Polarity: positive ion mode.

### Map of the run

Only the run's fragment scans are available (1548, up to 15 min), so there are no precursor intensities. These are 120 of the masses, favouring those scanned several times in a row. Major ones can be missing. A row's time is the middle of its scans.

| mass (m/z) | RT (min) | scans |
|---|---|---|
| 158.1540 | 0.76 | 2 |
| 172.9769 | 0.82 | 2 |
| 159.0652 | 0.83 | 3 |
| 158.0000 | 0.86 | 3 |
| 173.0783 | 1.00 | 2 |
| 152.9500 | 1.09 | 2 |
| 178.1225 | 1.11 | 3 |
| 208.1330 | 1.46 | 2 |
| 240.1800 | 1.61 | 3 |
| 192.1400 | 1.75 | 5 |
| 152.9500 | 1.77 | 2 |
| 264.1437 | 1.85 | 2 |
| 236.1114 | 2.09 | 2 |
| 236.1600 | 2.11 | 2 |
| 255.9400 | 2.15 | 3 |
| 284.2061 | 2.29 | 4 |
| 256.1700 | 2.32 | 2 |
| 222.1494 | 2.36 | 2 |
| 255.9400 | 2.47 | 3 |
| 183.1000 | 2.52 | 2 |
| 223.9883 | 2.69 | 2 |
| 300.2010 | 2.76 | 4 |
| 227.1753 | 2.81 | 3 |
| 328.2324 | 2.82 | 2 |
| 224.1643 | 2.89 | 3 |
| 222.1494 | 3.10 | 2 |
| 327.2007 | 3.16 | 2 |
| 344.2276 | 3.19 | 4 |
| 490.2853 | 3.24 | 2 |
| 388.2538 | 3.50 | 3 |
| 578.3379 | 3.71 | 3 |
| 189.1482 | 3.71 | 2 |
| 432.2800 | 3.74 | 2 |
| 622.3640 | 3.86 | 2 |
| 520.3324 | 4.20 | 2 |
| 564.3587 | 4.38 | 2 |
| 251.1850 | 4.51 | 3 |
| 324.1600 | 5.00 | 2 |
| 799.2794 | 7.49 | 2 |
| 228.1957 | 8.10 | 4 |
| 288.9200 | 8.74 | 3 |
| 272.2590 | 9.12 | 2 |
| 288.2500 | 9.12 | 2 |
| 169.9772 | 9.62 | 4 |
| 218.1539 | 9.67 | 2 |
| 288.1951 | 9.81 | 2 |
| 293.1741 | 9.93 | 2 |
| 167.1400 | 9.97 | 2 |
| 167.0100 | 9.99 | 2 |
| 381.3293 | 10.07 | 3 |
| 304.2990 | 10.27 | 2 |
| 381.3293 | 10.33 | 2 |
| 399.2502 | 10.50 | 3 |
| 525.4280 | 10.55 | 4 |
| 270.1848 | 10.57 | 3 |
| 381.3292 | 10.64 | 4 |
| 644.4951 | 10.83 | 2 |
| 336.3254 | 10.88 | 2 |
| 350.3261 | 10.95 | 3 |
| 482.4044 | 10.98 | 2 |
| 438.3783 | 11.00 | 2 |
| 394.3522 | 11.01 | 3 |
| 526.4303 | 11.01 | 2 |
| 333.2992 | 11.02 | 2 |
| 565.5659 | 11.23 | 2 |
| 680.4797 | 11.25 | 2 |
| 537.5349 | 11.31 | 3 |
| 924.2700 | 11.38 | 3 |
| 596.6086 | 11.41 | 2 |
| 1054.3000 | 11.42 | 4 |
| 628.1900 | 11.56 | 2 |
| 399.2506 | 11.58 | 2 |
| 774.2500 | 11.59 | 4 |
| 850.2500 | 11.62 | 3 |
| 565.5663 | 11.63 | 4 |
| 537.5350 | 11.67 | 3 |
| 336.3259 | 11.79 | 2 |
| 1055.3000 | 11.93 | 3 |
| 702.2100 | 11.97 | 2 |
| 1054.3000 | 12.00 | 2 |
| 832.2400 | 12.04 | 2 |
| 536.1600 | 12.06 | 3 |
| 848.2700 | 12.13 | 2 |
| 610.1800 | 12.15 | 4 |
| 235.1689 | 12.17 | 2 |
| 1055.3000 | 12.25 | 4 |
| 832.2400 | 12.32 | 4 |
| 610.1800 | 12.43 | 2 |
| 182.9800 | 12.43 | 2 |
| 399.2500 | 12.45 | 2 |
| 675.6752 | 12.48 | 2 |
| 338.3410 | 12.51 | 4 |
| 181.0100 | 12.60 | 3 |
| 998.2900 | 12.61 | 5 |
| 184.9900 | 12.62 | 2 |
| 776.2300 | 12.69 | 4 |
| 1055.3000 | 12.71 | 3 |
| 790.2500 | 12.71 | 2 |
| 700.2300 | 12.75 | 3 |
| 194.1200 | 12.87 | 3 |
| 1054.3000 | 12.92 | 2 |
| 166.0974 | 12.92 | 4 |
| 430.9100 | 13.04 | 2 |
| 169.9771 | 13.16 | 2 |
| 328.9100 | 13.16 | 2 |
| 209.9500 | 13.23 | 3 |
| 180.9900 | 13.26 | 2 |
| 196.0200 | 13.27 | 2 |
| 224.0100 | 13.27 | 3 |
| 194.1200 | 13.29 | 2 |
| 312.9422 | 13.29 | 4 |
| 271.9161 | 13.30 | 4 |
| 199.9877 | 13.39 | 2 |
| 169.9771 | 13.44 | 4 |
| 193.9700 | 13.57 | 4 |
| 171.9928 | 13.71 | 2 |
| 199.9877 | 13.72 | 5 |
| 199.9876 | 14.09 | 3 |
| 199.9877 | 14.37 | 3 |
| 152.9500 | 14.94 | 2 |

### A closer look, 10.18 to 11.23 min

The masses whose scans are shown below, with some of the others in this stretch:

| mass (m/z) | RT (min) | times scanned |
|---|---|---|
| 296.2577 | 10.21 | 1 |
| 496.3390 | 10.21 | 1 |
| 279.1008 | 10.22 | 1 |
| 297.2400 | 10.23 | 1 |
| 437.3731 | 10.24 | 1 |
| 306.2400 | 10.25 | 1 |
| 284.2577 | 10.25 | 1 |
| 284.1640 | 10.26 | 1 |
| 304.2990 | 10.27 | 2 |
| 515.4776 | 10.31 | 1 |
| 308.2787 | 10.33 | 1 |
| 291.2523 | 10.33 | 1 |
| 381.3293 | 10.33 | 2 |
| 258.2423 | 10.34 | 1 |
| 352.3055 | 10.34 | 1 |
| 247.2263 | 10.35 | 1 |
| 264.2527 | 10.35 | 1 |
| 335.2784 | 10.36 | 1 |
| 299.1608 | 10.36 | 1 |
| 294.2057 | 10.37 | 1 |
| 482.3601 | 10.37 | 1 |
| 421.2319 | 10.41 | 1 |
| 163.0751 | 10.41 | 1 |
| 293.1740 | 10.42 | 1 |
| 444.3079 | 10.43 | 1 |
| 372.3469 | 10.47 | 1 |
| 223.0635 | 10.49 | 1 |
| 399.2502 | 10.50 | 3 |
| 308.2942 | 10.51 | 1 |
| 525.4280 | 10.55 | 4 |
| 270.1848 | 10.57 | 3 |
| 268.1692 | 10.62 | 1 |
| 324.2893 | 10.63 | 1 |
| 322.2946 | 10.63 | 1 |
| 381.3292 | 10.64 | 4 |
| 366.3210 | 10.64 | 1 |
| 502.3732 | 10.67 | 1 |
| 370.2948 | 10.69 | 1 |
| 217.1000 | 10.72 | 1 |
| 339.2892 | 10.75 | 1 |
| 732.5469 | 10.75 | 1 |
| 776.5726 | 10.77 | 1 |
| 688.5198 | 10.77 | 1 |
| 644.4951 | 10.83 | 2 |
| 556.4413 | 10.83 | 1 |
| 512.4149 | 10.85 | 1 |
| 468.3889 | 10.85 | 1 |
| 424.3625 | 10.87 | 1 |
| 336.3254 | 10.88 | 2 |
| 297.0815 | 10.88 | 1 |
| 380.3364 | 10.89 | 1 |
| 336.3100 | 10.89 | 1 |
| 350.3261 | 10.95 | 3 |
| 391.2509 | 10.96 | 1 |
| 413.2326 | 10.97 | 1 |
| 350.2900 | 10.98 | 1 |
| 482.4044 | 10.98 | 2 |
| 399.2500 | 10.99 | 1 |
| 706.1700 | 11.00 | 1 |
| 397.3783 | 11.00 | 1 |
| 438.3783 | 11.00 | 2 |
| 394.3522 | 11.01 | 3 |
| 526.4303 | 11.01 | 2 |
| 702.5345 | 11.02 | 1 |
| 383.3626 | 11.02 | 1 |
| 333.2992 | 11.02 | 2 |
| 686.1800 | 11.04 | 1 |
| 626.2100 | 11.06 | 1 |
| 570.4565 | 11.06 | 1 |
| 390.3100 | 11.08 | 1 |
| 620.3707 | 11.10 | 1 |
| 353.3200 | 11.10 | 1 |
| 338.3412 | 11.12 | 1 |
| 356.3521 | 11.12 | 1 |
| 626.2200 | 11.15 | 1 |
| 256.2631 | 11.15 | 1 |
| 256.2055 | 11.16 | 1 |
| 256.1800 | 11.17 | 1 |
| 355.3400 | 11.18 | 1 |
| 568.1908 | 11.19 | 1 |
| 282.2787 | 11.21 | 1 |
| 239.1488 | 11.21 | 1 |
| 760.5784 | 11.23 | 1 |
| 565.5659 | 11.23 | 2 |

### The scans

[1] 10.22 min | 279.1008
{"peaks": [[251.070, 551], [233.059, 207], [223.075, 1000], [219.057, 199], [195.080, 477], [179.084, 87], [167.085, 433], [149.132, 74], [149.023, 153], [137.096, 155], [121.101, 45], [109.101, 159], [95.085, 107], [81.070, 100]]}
Neutral losses: C2H4 to 251.070, C2H6O to 233.059. Small ions: 137.096 C9H13O+, 109.101 C8H13+, 95.085 C7H11+, 81.070 C6H9+. Ranked ion formulas (unconfirmed): C18H15O3+ 0.48; C10H19N2O5S+ 0.46.

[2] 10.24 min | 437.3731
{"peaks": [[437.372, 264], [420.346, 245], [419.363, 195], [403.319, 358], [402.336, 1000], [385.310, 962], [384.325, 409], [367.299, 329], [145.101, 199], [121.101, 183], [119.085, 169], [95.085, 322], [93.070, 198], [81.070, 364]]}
Formula only (level 4): C26H48N2O3, [M+H]+.
Peak assignments: 81.070: C6H9+; 93.070: C7H9+; 95.085: C7H11+; 119.085: C9H11+; 121.101: C9H13+; 145.101: C11H13+; 384.325: C26H42NO+ (2 H2O + NH3 lost); 402.336: C26H44NO2+ (H2O + NH3 lost); 419.363: C26H47N2O2+ (H2O lost); 420.346: C26H46NO3+ (NH3 lost); 437.372: C26H49N2O3+ precursor

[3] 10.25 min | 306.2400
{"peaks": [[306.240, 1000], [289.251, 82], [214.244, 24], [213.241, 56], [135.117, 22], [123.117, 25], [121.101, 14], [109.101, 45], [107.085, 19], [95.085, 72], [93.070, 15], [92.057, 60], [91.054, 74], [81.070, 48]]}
Composition C17H33NNaO2+; not identified further. This ion alone may not settle the call. Estimated probability 0.97.
Peak assignments: 81.070: C6H9+; 91.054: C7H7+; 93.070: C7H9+; 95.085: C7H11+; 107.085: C8H11+; 109.101: C8H13+; 121.101: C9H13+; 123.117: C9H15+; 135.117: C10H15+; 306.240: C17H33NNaO2+ precursor

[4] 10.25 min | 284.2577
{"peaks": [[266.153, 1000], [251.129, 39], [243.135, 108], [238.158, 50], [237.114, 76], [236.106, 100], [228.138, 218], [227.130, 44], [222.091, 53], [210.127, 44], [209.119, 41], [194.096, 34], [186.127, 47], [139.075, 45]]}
Composition C17H34NO2+; not identified further. This scan alone may not settle the call.

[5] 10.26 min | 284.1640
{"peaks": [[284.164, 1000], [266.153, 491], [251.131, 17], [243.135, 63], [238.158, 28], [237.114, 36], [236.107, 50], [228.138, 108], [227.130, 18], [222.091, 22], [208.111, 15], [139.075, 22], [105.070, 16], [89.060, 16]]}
C18H22NO2+; most likely C18H21NO2 as [M+H]+. No structure assigned. Estimated probability 0.91.
Peak assignments: 139.075: C8H11O2+; 222.091: C15H12NO+; 228.138: C15H18NO+ (C3H4O lost); 236.107: C16H14NO+; 238.158: C17H20N+ (CH2O2 lost); 266.153: C18H20NO+ (H2O lost); 284.164: C18H22NO2+ precursor

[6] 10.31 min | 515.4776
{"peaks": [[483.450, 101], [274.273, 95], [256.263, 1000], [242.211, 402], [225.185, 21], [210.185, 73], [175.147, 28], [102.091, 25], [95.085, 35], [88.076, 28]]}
Best ion formula, uncertain: C30H63N2O4+. Estimated probability 0.84.
Peak assignments: 210.185: C13H24NO+; 242.211: C14H28NO2+; 256.263: C16H34NO+; 274.273: C16H36NO2+; 483.450: C29H59N2O3+ (CH4O lost)

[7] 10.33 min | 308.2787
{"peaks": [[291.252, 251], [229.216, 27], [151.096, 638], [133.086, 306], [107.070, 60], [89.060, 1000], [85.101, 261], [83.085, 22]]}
[M+NH4]+ of C16H34O4; a weak lead is 2-[2-(2-decoxyethoxy)ethoxy]ethanol, CCCCCCCCCCOCCOCCOCCO or something close to it. Estimated probability 0.56.
Peak assignments: 85.101: C6H13+; 107.070: C4H11O3+; 151.096: C6H15O4+; 291.252: C16H35O4+ (NH3 lost)

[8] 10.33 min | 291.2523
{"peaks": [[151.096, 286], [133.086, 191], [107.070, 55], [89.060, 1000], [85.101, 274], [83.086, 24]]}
Elutes with scan 7, and together they fit one molecule, C16H34O4, as [M+NH4]+ there and [M+H]+ here. So this ion is probably C16H35O4+.
Peak assignments: 85.101: C6H13+; 107.070: C4H11O3+; 151.096: C6H15O4+

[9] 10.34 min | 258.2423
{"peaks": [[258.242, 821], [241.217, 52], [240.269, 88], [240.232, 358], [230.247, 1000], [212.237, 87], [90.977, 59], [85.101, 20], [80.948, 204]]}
Composition C15H32NO2+; not identified further. Estimated probability 1.00.
Peak assignments: 212.237: C14H30N+ (CH2O2 lost); 230.247: C14H32NO+ (CO lost); 240.232: C15H30NO+ (H2O lost); 258.242: C15H32NO2+ precursor

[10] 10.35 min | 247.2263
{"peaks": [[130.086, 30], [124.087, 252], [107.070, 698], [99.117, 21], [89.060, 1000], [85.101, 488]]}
[M+H]+ of C14H30O3; a weak lead is 2-(2-decoxyethoxy)ethanol, CCCCCCCCCCOCCOCCO or something close to it. Estimated probability 0.61.
Peak assignments: 85.101: C6H13+; 107.070: C4H11O3+

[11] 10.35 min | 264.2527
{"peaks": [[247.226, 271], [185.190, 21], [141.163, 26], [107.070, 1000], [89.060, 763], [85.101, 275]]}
Elutes with scan 10, and the two masses fit one molecule, C14H30O3, as [M+H]+ there and [M+NH4]+ here. So this ion is probably C14H34NO3+.
Peak assignments: 85.101: C6H13+; 107.070: C4H11O3+; 247.226: C14H31O3+ (NH3 lost)
Structure candidates for C14H30O3 [M+NH4]+, most likely first: 2-(2-decoxyethoxy)ethanol, CCCCCCCCCCOCCOCCO 0.30; 2-[2-(8-methylnonoxy)ethoxy]ethanol, CC(C)CCCCCCCOCCOCCO 0.07; other 0.63

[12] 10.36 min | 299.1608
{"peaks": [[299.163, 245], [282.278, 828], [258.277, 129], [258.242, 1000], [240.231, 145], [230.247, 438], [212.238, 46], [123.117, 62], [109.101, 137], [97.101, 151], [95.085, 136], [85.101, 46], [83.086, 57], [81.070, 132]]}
Best ion formula, uncertain: C12H28O6P+. This scan alone may not settle the call. Much of the strong signal is not assigned to this ion.

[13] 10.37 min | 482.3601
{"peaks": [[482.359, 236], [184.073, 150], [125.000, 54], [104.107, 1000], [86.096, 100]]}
Likely the lipid LPC O-16:0 (C24H52NO6P, [M+H]+). Estimated probability 0.84.
Peak assignments: 86.096: C5H12N+; 104.107: C5H14NO+; 125.000: C2H6O4P+; 184.073: C5H15NO4P+; 482.359: C24H53NO6P+ precursor

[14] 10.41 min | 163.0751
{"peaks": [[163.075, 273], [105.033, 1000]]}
Composition C10H11O2+; not identified further. This scan alone may not settle the call. Estimated probability 0.98.
Peak assignments: 105.033: C7H5O+ (C3H6O lost); 163.075: C10H11O2+ precursor
Structure candidates for C10H10O2 [M+H]+, most likely first: Allyl benzoate, C=CCOC(=O)c1ccccc1 0.34; Benzoylacetone, CC(=O)CC(=O)c1ccccc1 0.09; cyclopropyl benzoate, O=C(OC1CC1)c1ccccc1 0.05; other 0.52

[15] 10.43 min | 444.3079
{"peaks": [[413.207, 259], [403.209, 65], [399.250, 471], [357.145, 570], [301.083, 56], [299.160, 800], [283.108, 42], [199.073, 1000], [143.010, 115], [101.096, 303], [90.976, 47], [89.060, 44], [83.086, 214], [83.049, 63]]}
C20H47NO7P+; most likely C20H43O7P as [M+NH4]+. No structure assigned. Estimated probability 0.81.
Peak assignments: 83.049: C5H7O+; 83.086: C6H11+; 89.060: C4H9O2+; 101.096: C6H13O+; 143.010: C2H8O5P+; 199.073: C6H16O5P+; 299.160: C12H28O6P+; 399.250: C18H40O7P+ (C2H7N lost)
Structure candidates for C20H43O7P [M+NH4]+, most likely first: CCCCCCOCCOP(=O)(OCCOCCCC)OCCOCCCC (in silico) 0.10; other 0.90

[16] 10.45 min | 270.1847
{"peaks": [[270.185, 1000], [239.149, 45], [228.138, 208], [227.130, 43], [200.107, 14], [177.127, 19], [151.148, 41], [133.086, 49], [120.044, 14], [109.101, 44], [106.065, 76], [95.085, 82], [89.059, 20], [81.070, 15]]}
Composition C18H24NO+; not identified further. Estimated probability 0.99.
Peak assignments: 81.070: C6H9+; 95.085: C7H11+; 106.065: C7H8N+; 109.101: C8H13+; 120.044: C7H6NO+; 151.148: C11H19+; 177.127: C12H17O+ (C6H7N lost); 200.107: C13H14NO+ (C5H10 lost); 227.130: C15H17NO+•; 228.138: C15H18NO+ (C3H6 lost); 270.185: C18H24NO+ precursor

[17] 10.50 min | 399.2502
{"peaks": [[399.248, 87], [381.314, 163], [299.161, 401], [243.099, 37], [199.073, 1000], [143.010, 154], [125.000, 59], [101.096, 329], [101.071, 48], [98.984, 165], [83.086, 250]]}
[M+H]+ of Tri(butoxyethyl)phosphate (C18H39O7P); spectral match. CCCCOCCOP(=O)(OCCOCCCC)OCCOCCCC A positional isomer or stereoisomer could give the same spectrum.
Peak assignments: 83.086: C6H11+; 98.984: H4O4P+; 101.096: C6H13O+ (piece *CCOCCCC); 125.000: C2H6O4P+; 143.010: C2H8O5P+; 199.073: C6H16O5P+; 243.099: C8H20O6P+; 299.161: C12H28O6P+ (piece *OP(=O)(OCCOCCCC)OCCOCCCC); 399.248: C18H40O7P+ precursor

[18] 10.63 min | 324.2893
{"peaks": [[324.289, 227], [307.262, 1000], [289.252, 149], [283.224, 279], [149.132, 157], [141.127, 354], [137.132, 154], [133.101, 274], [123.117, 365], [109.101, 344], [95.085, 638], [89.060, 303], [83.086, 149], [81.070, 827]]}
C20H38NO2+; most likely C20H34O2 as [M+NH4]+. No structure assigned. Estimated probability 0.80.
Peak assignments: 81.070: C6H9+; 83.086: C6H11+; 95.085: C7H11+; 109.101: C8H13+; 123.117: C9H15+; 133.101: C10H13+; 137.132: C10H17+; 141.127: C9H17O+; 149.132: C11H17+; 289.252: C20H33O+ (H2O + NH3 lost); 307.262: C20H35O2+ (NH3 lost); 324.289: C20H38NO2+ precursor

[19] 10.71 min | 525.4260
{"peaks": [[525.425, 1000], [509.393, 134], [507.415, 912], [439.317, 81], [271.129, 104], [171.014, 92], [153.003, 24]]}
Level 4: C30H56N2O5 | [M+H]+.
Peak assignments: 271.129: C12H19N2O5+; 439.317: C24H43N2O5+ (C6H14 lost); 507.415: C30H55N2O4+ (H2O lost); 509.393: C29H53N2O5+ (CH4 lost); 525.425: C30H57N2O5+ precursor

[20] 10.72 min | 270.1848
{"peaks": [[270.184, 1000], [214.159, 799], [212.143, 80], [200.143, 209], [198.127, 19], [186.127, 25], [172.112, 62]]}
Best ion formula, uncertain: C18H24NO+. Estimated probability 0.87.
Peak assignments: 172.112: C12H14N+ (C6H10O lost); 200.143: C14H18N+ (C4H6O lost); 212.143: C15H18N+ (C3H6O lost); 214.159: C15H20N+ (C3H4O lost); 270.184: C18H24NO+ precursor

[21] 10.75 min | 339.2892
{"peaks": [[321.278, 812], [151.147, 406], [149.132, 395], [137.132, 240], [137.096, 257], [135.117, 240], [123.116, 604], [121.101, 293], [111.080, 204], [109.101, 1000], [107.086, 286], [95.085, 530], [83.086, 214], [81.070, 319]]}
Composition C21H39O3+; not identified further. Estimated probability 0.99.
Peak assignments: 81.070: C6H9+; 83.086: C6H11+; 95.085: C7H11+; 107.086: C8H11+; 109.101: C8H13+; 111.080: C7H11O+; 121.101: C9H13+; 123.116: C9H15+; 135.117: C10H15+; 137.096: C9H13O+; 137.132: C10H17+; 149.132: C11H17+; 151.147: C11H19+; 321.278: C21H37O2+ (H2O lost)

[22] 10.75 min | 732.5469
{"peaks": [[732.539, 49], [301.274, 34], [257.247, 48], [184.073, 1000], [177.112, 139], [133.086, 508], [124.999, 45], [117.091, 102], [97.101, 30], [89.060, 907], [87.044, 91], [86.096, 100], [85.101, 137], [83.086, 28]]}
Small ions: 133.086 C6H13O3+, 117.091 C6H13O2+, 89.060 C4H9O2+, 87.044 C4H7O2+, 86.096 C5H12N+, 85.101 C6H13+. Often a marker: 133.086 (polyethylene glycol unit), 89.060 (polyethylene glycol unit); isomers are possible.

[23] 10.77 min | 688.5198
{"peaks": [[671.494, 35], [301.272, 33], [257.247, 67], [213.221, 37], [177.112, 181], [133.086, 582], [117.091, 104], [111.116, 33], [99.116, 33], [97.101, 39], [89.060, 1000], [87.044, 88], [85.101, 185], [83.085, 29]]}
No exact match. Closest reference: Polidocanol, CCCCCCCCCCCCOCCOCCOCCOCCOCCOCCOCCOCCOCCO ([M+NH4]+ 600.4681), shifted by +88.0524 (+C4H8O2). Formula C34H70O12, [M+NH4]+. Treat the relationship as a lead only.
Peak assignments: 83.085: C6H11+; 85.101: C6H13+; 87.044: C4H7O2+; 89.060: C4H9O2+; 97.101: C7H13+; 99.116: C7H15+; 111.116: C8H15+; 117.091: C6H13O2+; 133.086: C6H13O3+; 177.112: C8H17O4+; 213.221: C14H29O+; 257.247: C16H33O2+; 301.272: C18H37O3+; 671.494: C34H71O12+ (NH3 lost)

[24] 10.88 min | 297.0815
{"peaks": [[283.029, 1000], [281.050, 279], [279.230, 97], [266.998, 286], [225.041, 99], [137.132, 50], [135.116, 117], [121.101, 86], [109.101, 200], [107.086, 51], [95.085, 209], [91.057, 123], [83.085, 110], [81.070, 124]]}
Reads as metal adduct ion. Estimated probability 0.80.

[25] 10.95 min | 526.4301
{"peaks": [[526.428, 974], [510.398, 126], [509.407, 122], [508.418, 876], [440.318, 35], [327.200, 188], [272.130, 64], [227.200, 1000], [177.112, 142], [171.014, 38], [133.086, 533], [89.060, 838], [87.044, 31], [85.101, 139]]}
C27H60NO8+; most likely C27H56O8 as [M+NH4]+. No structure assigned. Estimated probability 0.91.
Peak assignments: 85.101: C6H13+; 227.200: C14H27O2+; 327.200: C14H31O8+; 510.398: C26H56NO8+ (CH4 lost); 526.428: C27H60NO8+ precursor
Structure candidates for C27H56O8 [M+NH4]+, most likely first: CCCCCCCCCCCCCOCCOCCOCCOCCOCCOCCOCCO 0.45; CC(C)CCCCCCCCCCOCCOCCOCCOCCOCCOCCOCCO 0.06; other 0.49

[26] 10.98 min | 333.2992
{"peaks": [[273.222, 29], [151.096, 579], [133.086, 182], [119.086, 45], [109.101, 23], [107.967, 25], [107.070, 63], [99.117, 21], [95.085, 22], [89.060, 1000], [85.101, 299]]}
Composition C19H41O4+; not identified further. Estimated probability 1.00.
Peak assignments: 85.101: C6H13+; 107.070: C4H11O3+; 119.086: C9H11+; 151.096: C6H15O4+

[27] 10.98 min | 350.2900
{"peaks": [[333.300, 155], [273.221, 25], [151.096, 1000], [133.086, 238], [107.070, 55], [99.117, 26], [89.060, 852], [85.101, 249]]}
Best ion formula, uncertain: C18H40NO5+. Estimated probability 0.66.
Peak assignments: 85.101: C6H13+; 107.070: C4H11O3+; 151.096: C6H15O4+

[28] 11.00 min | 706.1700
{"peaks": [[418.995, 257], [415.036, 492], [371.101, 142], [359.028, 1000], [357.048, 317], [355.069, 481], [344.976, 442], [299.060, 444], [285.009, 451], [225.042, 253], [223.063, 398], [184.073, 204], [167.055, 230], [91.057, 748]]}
Reads as siloxane background ion. Estimated probability 0.95.

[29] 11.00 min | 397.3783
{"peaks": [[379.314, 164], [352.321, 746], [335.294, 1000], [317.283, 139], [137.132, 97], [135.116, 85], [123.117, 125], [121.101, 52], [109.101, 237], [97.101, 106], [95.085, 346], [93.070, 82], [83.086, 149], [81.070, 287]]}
Neutral losses: C2H7N to 352.321. Small ions: 137.132 C10H17+, 135.116 C10H15+, 123.117 C9H15+, 121.101 C9H13+, 109.101 C8H13+, 97.101 C7H13+, 95.085 C7H11+, 93.070 C7H9+, 83.086 C6H11+, 81.070 C6H9+. Ranked ion formulas (unconfirmed): C24H49N2O2+ 0.11.

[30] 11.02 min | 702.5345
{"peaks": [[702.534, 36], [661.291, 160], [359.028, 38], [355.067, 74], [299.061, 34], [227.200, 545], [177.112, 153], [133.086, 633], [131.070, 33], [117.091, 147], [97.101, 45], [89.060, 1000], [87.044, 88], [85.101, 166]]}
C35H76NO12+; most likely C35H72O12 as [M+NH4]+. No structure assigned. Estimated probability 0.77.
Peak assignments: 85.101: C6H13+; 87.044: C4H7O2+; 89.060: C4H9O2+; 97.101: C7H13+; 117.091: C6H13O2+; 133.086: C6H13O3+; 177.112: C8H17O4+; 227.200: C14H27O2+; 702.534: C35H76NO12+ precursor
Structure candidates for C35H72O12 [M+NH4]+, most likely first: CCCCCCCCCCCCCOCCOCCOCCOCCOCCOCCOCCOCCOCCOCCOCCO 0.47; CC(C)CCCCCCCCCCOCCOCCOCCOCCOCCOCCOCCOCCOCCOCCOCCO 0.04; other 0.49

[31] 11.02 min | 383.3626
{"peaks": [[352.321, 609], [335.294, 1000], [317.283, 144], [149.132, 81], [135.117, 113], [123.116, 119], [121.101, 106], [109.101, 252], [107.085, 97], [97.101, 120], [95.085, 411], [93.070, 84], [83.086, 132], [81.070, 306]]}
Neutral losses: CH5N to 352.321. Small ions: 149.132 C11H17+, 135.117 C10H15+, 123.116 C9H15+, 121.101 C9H13+, 109.101 C8H13+, 107.085 C8H11+, 97.101 C7H13+, 95.085 C7H11+, 93.070 C7H9+, 83.086 C6H11+, 81.070 C6H9+. Ranked ion formulas (unconfirmed): C23H47N2O2+ 0.28.

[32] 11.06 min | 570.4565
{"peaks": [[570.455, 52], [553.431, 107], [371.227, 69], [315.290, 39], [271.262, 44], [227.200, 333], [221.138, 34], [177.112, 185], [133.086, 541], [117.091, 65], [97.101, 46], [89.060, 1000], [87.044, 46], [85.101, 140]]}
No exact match. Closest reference: Polidocanol, CCCCCCCCCCCCOCCOCCOCCOCCOCCOCCOCCOCCOCCO ([M+NH4]+ 600.4681), shifted by -30.0106 (-CH2O). Ion C29H64NO9+, neutral C29H60O9. The scaffold is a hypothesis.
Peak assignments: 85.101: C6H13+; 87.044: C4H7O2+; 89.060: C4H9O2+; 97.101: C7H13+; 117.091: C6H13O2+; 133.086: C6H13O3+; 177.112: C8H17O4+; 221.138: C10H21O5+; 271.262: C17H35O2+; 371.227: C16H35O9+; 553.431: C29H61O9+ (NH3 lost); 570.455: C29H64NO9+ precursor

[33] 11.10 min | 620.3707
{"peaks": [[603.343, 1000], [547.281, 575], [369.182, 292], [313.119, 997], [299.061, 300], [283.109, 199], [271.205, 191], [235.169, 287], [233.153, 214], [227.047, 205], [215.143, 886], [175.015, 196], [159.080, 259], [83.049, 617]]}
Neutral losses: NH3 to 603.343. Small ions: 83.049 C5H7O+.

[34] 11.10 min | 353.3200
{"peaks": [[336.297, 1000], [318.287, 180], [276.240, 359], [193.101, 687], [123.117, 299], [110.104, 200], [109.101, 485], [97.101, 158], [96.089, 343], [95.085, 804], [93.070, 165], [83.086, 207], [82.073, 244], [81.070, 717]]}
Small ions: 123.117 C9H15+, 109.101 C8H13+, 97.101 C7H13+, 95.085 C7H11+, 93.070 C7H9+, 83.086 C6H11+, 81.070 C6H9+.

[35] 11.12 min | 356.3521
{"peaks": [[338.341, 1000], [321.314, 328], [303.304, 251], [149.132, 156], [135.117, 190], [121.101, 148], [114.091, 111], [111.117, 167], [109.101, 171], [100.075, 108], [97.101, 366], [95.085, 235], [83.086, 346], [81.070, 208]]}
Composition C22H46NO2+; not identified further. Estimated probability 1.00.
Peak assignments: 81.070: C6H9+; 83.086: C6H11+; 95.085: C7H11+; 97.101: C7H13+; 100.075: C5H10NO+; 109.101: C8H13+; 111.117: C8H15+; 114.091: C6H12NO+; 121.101: C9H13+; 135.117: C10H15+; 149.132: C11H17+; 303.304: C22H39+ (2 H2O + NH3 lost); 321.314: C22H41O+ (H2O + NH3 lost); 338.341: C22H44NO+ (H2O lost)

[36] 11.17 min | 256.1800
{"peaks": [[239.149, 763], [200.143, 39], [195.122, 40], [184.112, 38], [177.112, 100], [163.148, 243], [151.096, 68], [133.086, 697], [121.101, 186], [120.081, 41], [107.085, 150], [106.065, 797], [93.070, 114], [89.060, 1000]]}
Small ions: 163.148 C12H19+, 121.101 C9H13+, 107.085 C8H11+, 106.065 C7H8N+, 93.070 C7H9+.

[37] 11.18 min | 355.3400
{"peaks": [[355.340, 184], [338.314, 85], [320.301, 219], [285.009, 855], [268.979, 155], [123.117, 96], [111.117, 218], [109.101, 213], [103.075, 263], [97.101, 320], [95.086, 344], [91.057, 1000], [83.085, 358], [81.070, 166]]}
Best ion formula, uncertain: C22H44NO2+. The selected precursor is its M+1 isotope peak.

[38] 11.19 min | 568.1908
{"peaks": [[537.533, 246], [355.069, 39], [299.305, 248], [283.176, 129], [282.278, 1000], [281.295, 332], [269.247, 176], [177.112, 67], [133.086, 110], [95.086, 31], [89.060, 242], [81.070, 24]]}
Small ions: 133.086 C6H13O3+, 89.060 C4H9O2+. Often a marker: 89.060 (polyethylene glycol unit); isomers are possible.

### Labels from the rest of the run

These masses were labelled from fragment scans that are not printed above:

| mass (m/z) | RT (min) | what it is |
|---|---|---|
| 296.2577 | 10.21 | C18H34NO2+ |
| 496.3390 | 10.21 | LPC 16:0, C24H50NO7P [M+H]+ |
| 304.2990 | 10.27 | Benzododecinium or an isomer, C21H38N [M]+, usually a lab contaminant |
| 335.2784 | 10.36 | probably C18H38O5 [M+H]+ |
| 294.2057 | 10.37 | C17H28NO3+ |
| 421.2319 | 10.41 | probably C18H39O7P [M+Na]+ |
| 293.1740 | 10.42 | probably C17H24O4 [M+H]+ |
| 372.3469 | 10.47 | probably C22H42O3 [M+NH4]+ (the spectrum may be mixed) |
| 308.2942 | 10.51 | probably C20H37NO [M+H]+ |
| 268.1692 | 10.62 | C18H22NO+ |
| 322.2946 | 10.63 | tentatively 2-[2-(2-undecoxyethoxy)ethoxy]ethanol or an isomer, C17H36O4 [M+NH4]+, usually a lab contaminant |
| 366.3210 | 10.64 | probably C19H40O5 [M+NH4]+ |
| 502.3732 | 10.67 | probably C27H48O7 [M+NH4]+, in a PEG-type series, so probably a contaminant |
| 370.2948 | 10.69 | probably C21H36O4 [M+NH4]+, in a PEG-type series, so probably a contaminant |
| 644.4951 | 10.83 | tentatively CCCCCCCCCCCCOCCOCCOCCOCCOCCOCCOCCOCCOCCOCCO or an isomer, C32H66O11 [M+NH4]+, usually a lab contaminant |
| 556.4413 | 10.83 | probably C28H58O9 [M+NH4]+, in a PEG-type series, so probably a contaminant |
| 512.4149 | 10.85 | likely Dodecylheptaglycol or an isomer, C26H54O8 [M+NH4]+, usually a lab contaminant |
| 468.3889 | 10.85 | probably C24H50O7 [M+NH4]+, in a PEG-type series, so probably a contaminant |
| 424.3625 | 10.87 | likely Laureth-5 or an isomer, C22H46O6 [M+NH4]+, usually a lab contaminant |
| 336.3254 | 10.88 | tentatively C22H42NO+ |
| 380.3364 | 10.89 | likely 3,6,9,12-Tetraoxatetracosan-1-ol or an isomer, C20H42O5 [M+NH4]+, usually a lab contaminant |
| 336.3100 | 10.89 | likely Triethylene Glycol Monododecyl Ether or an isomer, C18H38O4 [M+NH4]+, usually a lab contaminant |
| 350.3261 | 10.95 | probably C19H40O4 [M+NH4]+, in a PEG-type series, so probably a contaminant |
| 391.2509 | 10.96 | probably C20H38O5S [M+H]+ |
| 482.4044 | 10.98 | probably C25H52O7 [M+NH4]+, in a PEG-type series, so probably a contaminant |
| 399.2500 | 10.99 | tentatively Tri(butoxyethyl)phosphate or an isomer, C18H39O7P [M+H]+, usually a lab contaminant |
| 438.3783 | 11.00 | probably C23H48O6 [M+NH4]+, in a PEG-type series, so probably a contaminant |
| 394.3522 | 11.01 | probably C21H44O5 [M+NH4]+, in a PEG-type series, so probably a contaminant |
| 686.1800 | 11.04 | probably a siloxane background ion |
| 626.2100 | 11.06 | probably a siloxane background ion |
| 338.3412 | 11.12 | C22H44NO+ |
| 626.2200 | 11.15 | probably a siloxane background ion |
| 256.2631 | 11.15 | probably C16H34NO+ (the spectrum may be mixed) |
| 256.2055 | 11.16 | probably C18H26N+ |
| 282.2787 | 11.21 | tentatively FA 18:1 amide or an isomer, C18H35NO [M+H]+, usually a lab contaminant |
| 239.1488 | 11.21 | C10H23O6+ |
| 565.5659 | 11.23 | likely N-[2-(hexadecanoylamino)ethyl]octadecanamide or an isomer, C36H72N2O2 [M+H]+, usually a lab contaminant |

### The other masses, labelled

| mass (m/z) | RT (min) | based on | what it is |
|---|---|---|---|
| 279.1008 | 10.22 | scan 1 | no label |
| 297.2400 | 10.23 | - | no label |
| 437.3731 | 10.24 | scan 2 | probably C26H48N2O3 [M+H]+ |
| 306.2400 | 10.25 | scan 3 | probably C17H33NNaO2+ |
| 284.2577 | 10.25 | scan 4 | probably C17H34NO2+ |
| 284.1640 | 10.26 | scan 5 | probably C18H21NO2 [M+H]+ |
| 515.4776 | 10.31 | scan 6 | tentatively C30H63N2O4+ |
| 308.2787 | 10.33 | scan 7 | tentatively 2-[2-(2-decoxyethoxy)ethoxy]ethanol or an isomer, C16H34O4 [M+NH4]+, usually a lab contaminant |
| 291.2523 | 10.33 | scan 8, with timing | probably [M+H]+ of the molecule that gives 308.2787 (tentatively 2-[2-(2-decoxyethoxy)ethoxy]ethanol or an isomer), usually a lab contaminant |
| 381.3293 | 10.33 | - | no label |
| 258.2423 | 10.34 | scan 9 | C15H32NO2+ |
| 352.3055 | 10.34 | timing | probably [M+NH4]+ of the molecule that gives 335.2784 (C18H38O5) |
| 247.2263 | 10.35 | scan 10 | tentatively 2-(2-decoxyethoxy)ethanol or an isomer, C14H30O3 [M+H]+, usually a lab contaminant |
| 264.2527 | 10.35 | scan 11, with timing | probably [M+NH4]+ of the molecule that gives 247.2263 (tentatively 2-(2-decoxyethoxy)ethanol or an isomer), usually a lab contaminant |
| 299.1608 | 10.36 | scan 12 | tentatively C12H28O6P+ (the spectrum may be mixed) |
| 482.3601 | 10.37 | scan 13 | likely LPC O-16:0, C24H52NO6P [M+H]+ |
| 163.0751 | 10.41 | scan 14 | probably C10H11O2+ |
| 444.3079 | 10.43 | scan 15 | probably C20H43O7P [M+NH4]+ |
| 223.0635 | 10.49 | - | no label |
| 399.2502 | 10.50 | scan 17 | putatively Tri(butoxyethyl)phosphate, C18H39O7P [M+H]+, usually a lab contaminant |
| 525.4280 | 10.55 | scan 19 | probably C30H56N2O5 [M+H]+ |
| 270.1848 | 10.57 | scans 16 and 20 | C18H24NO+ |
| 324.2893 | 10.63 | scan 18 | probably C20H34O2 [M+NH4]+ |
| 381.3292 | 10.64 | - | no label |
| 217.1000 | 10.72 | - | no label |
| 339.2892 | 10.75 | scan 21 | C21H39O3+ |
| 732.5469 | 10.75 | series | likely a PEG-type polymer or detergent, in a series 44.026 Da apart in neutral mass |
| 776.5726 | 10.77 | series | likely a PEG-type polymer or detergent, in a series 44.026 Da apart in neutral mass |
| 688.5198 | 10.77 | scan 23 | probably C34H70O12 [M+NH4]+, in a PEG-type series, so probably a contaminant |
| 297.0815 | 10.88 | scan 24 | probably a metal adduct ion |
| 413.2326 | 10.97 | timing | probably [M+Na]+ of the molecule that gives 391.2509 (C20H38O5S) |
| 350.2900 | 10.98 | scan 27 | tentatively C18H40NO5+ |
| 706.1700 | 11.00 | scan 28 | probably a siloxane background ion |
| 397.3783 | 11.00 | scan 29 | no label |
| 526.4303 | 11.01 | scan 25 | probably C27H56O8 [M+NH4]+, in a PEG-type series, so probably a contaminant |
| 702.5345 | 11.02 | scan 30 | probably C35H72O12 [M+NH4]+ |
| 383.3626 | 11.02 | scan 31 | no label |
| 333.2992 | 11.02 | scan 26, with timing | probably [M+H]+ of the molecule that gives 350.3261 (C19H40O4), in a PEG-type series, so probably a contaminant |
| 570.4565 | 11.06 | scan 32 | probably C29H60O9 [M+NH4]+, in a PEG-type series, so probably a contaminant |
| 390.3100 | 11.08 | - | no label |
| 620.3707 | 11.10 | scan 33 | no label |
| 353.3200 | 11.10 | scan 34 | no label |
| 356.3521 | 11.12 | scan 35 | C22H46NO2+ |
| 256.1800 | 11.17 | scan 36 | no label |
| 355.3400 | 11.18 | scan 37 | perhaps an isotope peak of C22H44NO2+ |
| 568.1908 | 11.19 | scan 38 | no label |
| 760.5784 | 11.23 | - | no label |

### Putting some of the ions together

- At 10.33 min, 2 masses probably come from one molecule, tentatively 2-[2-(2-decoxyethoxy)ethoxy]ethanol or an isomer (C16H34O4), usually a lab contaminant: 308.2787 [M+NH4]+ and 291.2523 [M+H]+.
- At 10.35 min, 2 masses probably come from one molecule, tentatively 2-(2-decoxyethoxy)ethanol or an isomer (C14H30O3), usually a lab contaminant: 247.2263 [M+H]+ and 264.2527 [M+NH4]+.
- At 10.36 min, 2 masses probably come from one molecule, C18H38O5: 335.2784 [M+H]+ and 352.3055 [M+NH4]+.
- At 10.95 min, 2 masses probably come from one molecule, C19H40O4, in a PEG-type series, so probably a contaminant: 350.3261 [M+NH4]+ and 333.2992 [M+H]+.
- At 10.96 min, 2 masses probably come from one molecule, C20H38O5S: 391.2509 [M+H]+ and 413.2326 [M+Na]+.